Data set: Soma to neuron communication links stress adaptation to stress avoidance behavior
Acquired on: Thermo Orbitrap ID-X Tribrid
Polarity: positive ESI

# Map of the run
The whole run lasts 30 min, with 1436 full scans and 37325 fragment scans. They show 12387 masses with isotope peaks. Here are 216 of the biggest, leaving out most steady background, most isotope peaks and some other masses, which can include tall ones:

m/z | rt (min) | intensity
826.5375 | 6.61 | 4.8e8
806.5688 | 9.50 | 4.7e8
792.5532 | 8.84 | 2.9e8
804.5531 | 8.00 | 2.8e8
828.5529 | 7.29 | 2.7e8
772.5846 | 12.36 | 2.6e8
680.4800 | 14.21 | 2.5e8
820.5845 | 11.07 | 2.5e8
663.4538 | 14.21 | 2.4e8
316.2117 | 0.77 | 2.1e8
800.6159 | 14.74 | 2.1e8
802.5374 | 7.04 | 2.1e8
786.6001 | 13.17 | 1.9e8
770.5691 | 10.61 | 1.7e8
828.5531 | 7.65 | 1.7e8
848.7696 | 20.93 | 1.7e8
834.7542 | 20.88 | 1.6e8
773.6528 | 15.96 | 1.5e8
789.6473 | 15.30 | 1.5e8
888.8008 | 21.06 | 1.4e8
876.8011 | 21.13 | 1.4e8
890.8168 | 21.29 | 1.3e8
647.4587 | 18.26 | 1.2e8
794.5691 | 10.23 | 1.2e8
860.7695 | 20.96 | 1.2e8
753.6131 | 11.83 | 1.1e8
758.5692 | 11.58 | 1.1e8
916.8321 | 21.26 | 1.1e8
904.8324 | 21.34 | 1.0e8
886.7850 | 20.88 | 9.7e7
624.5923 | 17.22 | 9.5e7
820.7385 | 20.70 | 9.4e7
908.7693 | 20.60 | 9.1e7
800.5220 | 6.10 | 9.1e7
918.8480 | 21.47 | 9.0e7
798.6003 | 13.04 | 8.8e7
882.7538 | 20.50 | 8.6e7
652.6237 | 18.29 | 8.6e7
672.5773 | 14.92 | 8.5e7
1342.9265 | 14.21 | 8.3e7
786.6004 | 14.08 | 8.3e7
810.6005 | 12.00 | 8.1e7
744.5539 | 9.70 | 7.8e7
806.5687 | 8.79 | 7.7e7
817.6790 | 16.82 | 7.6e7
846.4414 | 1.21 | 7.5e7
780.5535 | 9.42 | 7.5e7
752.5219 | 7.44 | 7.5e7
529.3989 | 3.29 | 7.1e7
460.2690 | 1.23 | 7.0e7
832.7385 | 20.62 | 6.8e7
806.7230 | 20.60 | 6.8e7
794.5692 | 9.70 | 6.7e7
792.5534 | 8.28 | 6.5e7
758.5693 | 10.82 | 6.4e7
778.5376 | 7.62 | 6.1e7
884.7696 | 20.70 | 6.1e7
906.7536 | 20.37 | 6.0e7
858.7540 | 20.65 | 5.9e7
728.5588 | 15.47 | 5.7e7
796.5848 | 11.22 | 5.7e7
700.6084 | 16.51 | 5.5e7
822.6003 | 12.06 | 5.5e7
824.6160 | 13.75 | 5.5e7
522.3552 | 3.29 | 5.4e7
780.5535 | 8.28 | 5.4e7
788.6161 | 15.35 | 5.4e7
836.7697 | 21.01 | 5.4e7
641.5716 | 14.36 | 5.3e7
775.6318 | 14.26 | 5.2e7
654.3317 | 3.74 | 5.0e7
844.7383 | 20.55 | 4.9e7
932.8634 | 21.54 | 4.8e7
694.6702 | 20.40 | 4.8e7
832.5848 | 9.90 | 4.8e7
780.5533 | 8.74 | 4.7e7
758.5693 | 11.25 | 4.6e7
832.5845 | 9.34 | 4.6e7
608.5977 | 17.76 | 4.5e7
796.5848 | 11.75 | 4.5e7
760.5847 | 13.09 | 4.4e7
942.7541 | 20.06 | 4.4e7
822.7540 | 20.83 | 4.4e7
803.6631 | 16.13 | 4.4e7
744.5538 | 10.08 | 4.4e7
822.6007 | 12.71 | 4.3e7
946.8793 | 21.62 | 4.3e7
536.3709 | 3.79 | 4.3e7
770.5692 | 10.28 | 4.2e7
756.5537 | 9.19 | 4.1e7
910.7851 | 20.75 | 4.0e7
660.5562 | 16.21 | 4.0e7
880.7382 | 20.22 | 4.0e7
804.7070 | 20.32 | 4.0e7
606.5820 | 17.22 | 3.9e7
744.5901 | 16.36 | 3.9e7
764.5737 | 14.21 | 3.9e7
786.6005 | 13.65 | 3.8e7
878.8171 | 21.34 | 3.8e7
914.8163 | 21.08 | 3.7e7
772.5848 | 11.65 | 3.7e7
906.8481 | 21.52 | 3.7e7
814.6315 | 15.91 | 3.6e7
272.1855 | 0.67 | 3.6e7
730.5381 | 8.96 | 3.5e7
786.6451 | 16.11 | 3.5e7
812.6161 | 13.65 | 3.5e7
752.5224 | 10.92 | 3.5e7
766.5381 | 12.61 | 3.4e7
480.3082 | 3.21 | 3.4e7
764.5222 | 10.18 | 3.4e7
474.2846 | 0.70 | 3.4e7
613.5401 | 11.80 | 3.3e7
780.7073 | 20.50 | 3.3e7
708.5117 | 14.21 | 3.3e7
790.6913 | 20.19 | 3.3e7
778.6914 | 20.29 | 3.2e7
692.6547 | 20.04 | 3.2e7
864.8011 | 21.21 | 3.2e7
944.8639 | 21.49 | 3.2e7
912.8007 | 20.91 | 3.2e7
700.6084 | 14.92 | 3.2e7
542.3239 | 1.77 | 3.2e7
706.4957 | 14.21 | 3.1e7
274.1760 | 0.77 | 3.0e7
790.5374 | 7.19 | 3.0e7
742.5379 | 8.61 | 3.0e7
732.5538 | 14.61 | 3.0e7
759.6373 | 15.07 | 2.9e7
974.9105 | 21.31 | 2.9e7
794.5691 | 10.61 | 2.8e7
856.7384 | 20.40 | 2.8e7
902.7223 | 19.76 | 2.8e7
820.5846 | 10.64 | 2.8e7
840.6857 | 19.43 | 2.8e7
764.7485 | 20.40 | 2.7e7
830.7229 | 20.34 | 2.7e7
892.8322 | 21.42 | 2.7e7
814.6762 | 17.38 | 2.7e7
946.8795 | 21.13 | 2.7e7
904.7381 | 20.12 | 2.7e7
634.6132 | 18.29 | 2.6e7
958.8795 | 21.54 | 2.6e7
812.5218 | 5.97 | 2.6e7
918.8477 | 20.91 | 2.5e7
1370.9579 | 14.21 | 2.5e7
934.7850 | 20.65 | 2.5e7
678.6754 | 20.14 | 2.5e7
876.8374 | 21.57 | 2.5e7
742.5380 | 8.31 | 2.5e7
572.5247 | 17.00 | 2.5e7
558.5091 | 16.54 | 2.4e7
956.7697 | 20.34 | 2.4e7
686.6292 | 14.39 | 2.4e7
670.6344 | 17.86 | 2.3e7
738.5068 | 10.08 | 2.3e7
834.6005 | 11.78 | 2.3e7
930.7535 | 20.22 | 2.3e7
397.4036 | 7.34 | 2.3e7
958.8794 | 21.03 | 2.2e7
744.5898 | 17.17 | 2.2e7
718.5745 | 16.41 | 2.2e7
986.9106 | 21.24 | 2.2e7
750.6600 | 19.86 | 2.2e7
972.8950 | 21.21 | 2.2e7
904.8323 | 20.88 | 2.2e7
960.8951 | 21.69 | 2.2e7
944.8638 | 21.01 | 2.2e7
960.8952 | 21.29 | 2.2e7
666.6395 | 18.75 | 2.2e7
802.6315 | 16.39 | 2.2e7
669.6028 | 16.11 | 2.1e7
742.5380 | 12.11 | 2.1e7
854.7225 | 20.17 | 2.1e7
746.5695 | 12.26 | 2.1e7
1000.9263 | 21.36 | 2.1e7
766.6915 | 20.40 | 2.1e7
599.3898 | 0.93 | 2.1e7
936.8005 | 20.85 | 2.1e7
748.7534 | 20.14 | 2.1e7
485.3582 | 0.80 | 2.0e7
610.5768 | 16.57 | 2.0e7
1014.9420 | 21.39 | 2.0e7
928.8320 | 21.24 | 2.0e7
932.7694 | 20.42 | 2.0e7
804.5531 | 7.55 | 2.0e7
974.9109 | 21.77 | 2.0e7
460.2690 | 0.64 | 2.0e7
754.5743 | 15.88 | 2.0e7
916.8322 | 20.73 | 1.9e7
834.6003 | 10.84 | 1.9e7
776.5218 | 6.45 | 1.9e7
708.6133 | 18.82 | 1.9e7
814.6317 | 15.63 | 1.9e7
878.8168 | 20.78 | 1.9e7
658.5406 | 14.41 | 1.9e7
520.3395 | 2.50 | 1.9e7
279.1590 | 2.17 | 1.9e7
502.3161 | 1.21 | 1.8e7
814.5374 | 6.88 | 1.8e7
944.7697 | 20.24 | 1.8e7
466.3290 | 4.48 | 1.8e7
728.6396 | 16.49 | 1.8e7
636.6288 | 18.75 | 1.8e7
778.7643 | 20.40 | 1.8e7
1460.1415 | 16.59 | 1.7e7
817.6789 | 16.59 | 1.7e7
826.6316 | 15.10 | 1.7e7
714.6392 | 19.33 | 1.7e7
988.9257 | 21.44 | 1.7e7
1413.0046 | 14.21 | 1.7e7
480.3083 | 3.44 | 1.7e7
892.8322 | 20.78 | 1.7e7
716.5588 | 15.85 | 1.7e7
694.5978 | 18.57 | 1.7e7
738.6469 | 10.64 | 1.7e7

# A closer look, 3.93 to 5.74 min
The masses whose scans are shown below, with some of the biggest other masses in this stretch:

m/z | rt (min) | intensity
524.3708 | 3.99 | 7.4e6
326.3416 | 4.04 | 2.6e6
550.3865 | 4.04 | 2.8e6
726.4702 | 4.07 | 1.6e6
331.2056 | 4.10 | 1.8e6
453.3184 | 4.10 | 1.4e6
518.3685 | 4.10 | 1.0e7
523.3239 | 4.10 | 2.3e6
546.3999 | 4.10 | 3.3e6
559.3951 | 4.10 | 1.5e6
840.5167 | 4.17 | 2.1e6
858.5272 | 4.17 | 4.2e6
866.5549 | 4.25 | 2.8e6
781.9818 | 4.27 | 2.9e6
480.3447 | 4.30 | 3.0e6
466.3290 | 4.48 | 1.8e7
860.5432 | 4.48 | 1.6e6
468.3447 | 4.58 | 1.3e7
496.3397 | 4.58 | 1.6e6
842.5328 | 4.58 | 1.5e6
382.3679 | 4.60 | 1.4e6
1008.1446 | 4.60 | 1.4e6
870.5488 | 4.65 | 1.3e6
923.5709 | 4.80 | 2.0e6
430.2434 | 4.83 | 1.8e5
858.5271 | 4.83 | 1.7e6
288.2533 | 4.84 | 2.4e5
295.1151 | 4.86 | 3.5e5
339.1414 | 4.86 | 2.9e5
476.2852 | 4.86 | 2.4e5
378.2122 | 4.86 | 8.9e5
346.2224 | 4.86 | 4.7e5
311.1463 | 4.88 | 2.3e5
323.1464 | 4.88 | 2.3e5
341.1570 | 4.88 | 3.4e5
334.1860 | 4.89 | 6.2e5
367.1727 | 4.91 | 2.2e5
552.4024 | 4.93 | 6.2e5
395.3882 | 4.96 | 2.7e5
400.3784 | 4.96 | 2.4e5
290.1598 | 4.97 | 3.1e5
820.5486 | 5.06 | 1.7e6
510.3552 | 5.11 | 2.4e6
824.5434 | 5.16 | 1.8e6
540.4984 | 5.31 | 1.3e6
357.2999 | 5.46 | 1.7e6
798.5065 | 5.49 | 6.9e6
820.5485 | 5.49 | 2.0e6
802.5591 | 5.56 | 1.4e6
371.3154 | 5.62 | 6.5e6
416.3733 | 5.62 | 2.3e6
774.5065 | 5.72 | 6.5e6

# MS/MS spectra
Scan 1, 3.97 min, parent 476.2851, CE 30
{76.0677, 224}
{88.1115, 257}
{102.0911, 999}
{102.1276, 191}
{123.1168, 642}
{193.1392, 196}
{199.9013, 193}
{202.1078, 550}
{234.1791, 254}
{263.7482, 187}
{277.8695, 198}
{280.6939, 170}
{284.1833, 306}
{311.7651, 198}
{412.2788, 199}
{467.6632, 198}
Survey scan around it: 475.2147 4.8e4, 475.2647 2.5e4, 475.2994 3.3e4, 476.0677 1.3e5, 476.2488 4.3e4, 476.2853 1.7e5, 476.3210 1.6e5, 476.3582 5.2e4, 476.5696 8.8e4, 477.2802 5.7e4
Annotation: Low-mass fragments fit 123.1168 C9H15+, 102.1276 C6H16N+, 102.0911 C5H12NO+, 88.1115 C5H14N+. The spectrum may be mixed.

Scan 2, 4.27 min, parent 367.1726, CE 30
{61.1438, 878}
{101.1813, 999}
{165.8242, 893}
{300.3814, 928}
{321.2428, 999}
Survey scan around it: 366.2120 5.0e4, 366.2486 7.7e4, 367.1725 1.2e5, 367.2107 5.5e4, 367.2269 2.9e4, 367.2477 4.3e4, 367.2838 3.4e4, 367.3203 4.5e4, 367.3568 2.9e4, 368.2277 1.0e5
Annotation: Ion formula C17H28NaO7+; adduct and structure open. Another ion of the same compound would help confirm this. Some main peaks are unassigned, so the spectrum may be mixed. The spectrum may be mixed.

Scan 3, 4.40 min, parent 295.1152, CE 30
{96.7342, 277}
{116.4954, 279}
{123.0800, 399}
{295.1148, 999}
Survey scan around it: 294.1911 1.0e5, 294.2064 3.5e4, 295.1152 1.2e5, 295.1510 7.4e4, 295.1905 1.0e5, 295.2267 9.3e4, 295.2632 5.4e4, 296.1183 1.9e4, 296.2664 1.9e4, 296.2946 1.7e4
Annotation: Ion formula C13H20NaO6+; adduct and structure open. Another ion of the same compound would help confirm this. The spectrum may be mixed.

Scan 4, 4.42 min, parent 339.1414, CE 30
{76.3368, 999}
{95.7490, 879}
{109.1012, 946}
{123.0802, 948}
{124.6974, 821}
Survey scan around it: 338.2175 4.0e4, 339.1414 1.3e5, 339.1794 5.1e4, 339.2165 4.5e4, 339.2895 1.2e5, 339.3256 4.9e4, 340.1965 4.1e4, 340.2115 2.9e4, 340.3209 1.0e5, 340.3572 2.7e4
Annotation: Best ion formula, uncertain: C15H24NaO7+. Another ion of the same compound would help confirm this. Some main peaks are unassigned, so the spectrum may be mixed. The spectrum may be mixed.

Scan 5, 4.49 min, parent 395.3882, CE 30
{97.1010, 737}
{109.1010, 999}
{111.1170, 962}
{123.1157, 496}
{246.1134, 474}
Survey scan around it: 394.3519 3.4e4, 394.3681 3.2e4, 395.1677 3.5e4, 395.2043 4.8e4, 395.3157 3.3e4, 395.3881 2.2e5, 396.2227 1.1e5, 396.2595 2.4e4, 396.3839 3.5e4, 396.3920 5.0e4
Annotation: Ion formula C26H51O2+; adduct and structure open. Estimated probability 0.95.
Fragment ions: 123.1157 = C9H15+; 111.1170 = C8H15+; 109.1010 = C8H13+; 97.1010 = C7H13+

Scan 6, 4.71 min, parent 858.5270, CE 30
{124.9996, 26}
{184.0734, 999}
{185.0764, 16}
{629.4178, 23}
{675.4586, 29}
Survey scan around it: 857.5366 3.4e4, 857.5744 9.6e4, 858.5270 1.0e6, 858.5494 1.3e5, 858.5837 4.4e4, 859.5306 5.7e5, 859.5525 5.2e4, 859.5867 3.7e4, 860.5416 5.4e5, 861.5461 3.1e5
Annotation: Best ion formula, uncertain: C46H78NNaO10P+. Another ion of the same compound would help confirm this. Estimated probability 0.60.

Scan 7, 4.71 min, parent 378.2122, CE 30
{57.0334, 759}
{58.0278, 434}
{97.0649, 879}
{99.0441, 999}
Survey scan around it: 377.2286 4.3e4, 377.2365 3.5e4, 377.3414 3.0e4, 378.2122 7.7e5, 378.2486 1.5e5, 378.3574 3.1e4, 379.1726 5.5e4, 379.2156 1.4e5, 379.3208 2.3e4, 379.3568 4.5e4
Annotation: Best ion formula, uncertain: C17H32NO8+. Estimated probability 0.54.
Fragment ions: 99.0441 = C5H7O2+; 97.0649 = C6H9O+; 58.0278 = C2H4NO+; 57.0334 = C3H5O+

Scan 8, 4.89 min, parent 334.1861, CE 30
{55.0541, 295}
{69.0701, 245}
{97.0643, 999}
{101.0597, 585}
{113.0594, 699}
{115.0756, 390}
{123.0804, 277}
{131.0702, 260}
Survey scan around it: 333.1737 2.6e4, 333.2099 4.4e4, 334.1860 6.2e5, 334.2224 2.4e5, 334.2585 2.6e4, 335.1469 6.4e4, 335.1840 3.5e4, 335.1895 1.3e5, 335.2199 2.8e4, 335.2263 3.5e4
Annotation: Ion formula C15H28NO7+; adduct and structure open. Estimated probability 0.97.
Fragment ions: 131.0702 = C6H11O3+; 123.0804 = C8H11O+; 115.0756 = C6H11O2+; 113.0594 = C6H9O2+; 101.0597 = C5H9O2+; 97.0643 = C6H9O+; 69.0701 = C5H9+; 55.0541 = C4H7+

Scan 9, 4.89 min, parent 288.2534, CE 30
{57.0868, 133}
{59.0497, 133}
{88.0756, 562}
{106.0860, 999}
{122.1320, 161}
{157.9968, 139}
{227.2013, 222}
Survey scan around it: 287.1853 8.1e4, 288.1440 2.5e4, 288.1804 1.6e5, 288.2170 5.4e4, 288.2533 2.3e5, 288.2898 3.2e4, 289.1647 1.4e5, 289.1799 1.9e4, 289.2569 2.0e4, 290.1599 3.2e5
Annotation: [M+H]+ of C16H33NO3: Lauryl diethanolamide, CCCCCCCCCCCC(=O)N(CCO)CCO, or an isomer much like it. Estimated probability 0.96.
Fragment ions: 106.0860 = C4H12NO2+; 88.0756 = C4H10NO+; 59.0497 = C3H7O+
Ranked candidates for C16H33NO3 [M+H]+: Lauryl diethanolamide, CCCCCCCCCCCC(=O)N(CCO)CCO (15%); other (85%)

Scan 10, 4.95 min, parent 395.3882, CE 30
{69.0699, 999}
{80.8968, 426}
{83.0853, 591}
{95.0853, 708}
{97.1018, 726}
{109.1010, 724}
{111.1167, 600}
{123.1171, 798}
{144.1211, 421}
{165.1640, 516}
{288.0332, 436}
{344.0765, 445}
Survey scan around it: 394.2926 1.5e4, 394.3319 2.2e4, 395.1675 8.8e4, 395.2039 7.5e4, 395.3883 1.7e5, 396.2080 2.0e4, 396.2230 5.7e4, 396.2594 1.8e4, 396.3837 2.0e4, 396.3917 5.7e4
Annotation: Ion formula C26H51O2+; adduct and structure open. Estimated probability 0.98.
Fragment ions: 165.1640 = C12H21+; 123.1171 = C9H15+; 111.1167 = C8H15+; 109.1010 = C8H13+; 97.1018 = C7H13+; 95.0853 = C7H11+; 83.0853 = C6H11+; 69.0699 = C5H9+

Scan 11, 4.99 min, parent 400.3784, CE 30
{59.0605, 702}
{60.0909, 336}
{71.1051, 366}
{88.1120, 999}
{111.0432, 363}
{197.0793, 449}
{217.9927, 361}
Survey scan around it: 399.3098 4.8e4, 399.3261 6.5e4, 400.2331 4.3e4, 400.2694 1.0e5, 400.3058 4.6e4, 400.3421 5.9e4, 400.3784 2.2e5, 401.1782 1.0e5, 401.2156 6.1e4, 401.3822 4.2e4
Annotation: Best ion formula, uncertain: C24H50NO3+. Some main peaks are unassigned, so the spectrum may be mixed. The spectrum may be mixed.

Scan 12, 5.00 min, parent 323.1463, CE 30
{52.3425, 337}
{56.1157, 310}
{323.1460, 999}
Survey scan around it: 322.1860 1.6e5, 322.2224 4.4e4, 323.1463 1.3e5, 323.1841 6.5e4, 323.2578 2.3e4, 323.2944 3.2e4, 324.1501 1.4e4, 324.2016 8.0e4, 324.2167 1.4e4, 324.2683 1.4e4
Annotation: Best ion formula, uncertain: C15H24NaO6+. Another ion of the same compound would help confirm this.

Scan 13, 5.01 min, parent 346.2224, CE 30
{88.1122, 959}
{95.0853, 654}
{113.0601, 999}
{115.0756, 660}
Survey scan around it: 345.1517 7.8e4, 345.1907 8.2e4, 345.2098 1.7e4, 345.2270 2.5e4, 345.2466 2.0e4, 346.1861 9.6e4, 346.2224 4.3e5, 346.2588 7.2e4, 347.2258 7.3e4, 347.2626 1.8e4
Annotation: Ion formula C17H32NO6+; adduct and structure open. Estimated probability 0.91.
Fragment ions: 115.0756 = C6H11O2+; 113.0601 = C6H9O2+; 95.0853 = C7H11+; 88.1122 = C5H14N+

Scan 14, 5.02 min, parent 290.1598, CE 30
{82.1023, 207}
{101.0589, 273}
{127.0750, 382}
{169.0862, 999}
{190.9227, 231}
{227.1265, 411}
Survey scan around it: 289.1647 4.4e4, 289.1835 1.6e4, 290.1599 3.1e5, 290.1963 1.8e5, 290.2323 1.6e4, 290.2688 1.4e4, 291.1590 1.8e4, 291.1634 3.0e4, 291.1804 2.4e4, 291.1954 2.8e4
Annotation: Ion formula C13H24NO6+; adduct and structure open. Estimated probability 0.95.
Fragment ions: 227.1265 = C12H19O4+ (CH5NO2 lost); 169.0862 = C9H13O3+; 127.0750 = C7H11O2+; 101.0589 = C5H9O2+

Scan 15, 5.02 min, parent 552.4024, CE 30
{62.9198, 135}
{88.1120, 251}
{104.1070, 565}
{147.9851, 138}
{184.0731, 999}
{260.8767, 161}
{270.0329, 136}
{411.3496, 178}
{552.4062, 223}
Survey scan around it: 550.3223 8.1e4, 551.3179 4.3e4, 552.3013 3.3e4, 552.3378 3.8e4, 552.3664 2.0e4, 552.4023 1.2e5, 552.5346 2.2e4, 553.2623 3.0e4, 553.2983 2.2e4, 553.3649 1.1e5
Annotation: [M+H]+ of LPC 20:0, C28H58NO7P (rule-based lipid annotation).
Fragment ions: 552.4062 = precursor; 184.0731 = C5H15NO4P+; 104.1070 = C5H14NO+; 88.1120 = C5H14N+

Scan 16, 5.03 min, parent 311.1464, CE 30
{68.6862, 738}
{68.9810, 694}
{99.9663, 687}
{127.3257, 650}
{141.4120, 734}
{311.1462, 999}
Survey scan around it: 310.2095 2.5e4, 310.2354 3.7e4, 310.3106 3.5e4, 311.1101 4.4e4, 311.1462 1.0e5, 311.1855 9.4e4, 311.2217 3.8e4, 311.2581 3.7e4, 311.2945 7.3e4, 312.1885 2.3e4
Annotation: Best ion formula, uncertain: C14H24NaO6+. Another ion of the same compound would help confirm this. Some main peaks are unassigned, so the spectrum may be mixed. The spectrum may be mixed.

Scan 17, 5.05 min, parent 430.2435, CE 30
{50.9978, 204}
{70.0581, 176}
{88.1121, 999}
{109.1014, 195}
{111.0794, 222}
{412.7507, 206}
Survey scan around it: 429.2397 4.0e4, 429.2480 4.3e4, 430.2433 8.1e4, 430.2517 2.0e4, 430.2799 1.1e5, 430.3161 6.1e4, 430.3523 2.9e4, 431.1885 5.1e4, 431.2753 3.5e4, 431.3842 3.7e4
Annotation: Low-mass fragments fit 109.1014 C8H13+, 88.1121 C5H14N+. The spectrum may be mixed.

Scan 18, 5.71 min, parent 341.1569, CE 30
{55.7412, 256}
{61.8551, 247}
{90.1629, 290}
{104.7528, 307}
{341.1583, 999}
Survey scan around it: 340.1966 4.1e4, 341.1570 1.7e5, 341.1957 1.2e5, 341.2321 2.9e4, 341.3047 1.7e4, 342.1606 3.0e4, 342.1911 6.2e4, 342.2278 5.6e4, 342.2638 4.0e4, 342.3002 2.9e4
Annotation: Best ion formula, uncertain: C15H26NaO7+. Another ion of the same compound would help confirm this. Some main peaks are unassigned, so the spectrum may be mixed. The spectrum may be mixed.

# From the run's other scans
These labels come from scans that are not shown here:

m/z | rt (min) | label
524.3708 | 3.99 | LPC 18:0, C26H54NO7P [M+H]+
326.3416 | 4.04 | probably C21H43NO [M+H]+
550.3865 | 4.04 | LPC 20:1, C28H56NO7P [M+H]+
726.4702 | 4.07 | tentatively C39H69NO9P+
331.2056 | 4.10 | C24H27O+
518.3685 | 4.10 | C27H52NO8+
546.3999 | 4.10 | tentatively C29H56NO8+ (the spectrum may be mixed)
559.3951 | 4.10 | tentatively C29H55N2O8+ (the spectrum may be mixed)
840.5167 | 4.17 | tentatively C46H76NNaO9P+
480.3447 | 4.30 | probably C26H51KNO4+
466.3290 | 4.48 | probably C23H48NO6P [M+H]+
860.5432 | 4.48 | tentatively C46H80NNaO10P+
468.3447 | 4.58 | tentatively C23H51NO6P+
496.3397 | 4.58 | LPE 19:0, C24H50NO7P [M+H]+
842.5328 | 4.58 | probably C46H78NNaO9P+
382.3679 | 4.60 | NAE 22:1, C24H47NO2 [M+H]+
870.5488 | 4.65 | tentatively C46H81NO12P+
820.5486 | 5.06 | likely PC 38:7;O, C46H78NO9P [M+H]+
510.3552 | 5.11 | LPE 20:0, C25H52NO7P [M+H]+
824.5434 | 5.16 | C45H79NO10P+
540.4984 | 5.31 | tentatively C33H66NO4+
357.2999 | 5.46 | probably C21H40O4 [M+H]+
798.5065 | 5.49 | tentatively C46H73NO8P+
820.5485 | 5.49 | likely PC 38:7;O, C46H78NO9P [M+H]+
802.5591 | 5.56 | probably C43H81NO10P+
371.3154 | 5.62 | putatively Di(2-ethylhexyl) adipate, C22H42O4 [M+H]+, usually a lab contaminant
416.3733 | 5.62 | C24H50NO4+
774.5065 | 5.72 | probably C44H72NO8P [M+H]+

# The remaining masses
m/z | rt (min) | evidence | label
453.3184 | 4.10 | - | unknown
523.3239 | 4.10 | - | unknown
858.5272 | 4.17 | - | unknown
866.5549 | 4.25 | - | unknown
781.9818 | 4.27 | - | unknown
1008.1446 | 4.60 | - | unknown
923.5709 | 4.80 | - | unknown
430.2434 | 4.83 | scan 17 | unknown
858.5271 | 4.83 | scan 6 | tentatively C46H78NNaO10P+
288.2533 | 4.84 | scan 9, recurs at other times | Lauryl diethanolamide or an isomer, C16H33NO3 [M+H]+, usually a lab contaminant (perhaps background, or a peak's tail)
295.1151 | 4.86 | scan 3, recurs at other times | probably C13H20NaO6+ (the spectrum may be mixed) (perhaps background, or a peak's tail)
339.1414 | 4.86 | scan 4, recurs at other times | tentatively C15H24NaO7+ (the spectrum may be mixed) (perhaps background, or a peak's tail)
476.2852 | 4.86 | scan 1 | unknown
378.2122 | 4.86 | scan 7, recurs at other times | tentatively C17H32NO8+ (perhaps background, or a peak's tail)
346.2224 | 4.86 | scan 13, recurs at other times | C17H32NO6+ (perhaps background, or a peak's tail)
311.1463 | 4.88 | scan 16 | tentatively C14H24NaO6+ (the spectrum may be mixed)
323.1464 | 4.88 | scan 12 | tentatively C15H24NaO6+
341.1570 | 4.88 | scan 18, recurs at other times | tentatively C15H26NaO7+ (the spectrum may be mixed) (perhaps background, or a peak's tail)
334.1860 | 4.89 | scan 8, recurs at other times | C15H28NO7+ (perhaps background, or a peak's tail)
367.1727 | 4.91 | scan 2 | probably C17H28NaO7+ (the spectrum may be mixed)
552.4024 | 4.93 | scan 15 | LPC 20:0, C28H58NO7P [M+H]+
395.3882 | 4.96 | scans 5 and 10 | C26H51O2+
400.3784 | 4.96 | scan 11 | tentatively C24H50NO3+ (the spectrum may be mixed)
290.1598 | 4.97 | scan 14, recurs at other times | C13H24NO6+ (perhaps background, or a peak's tail)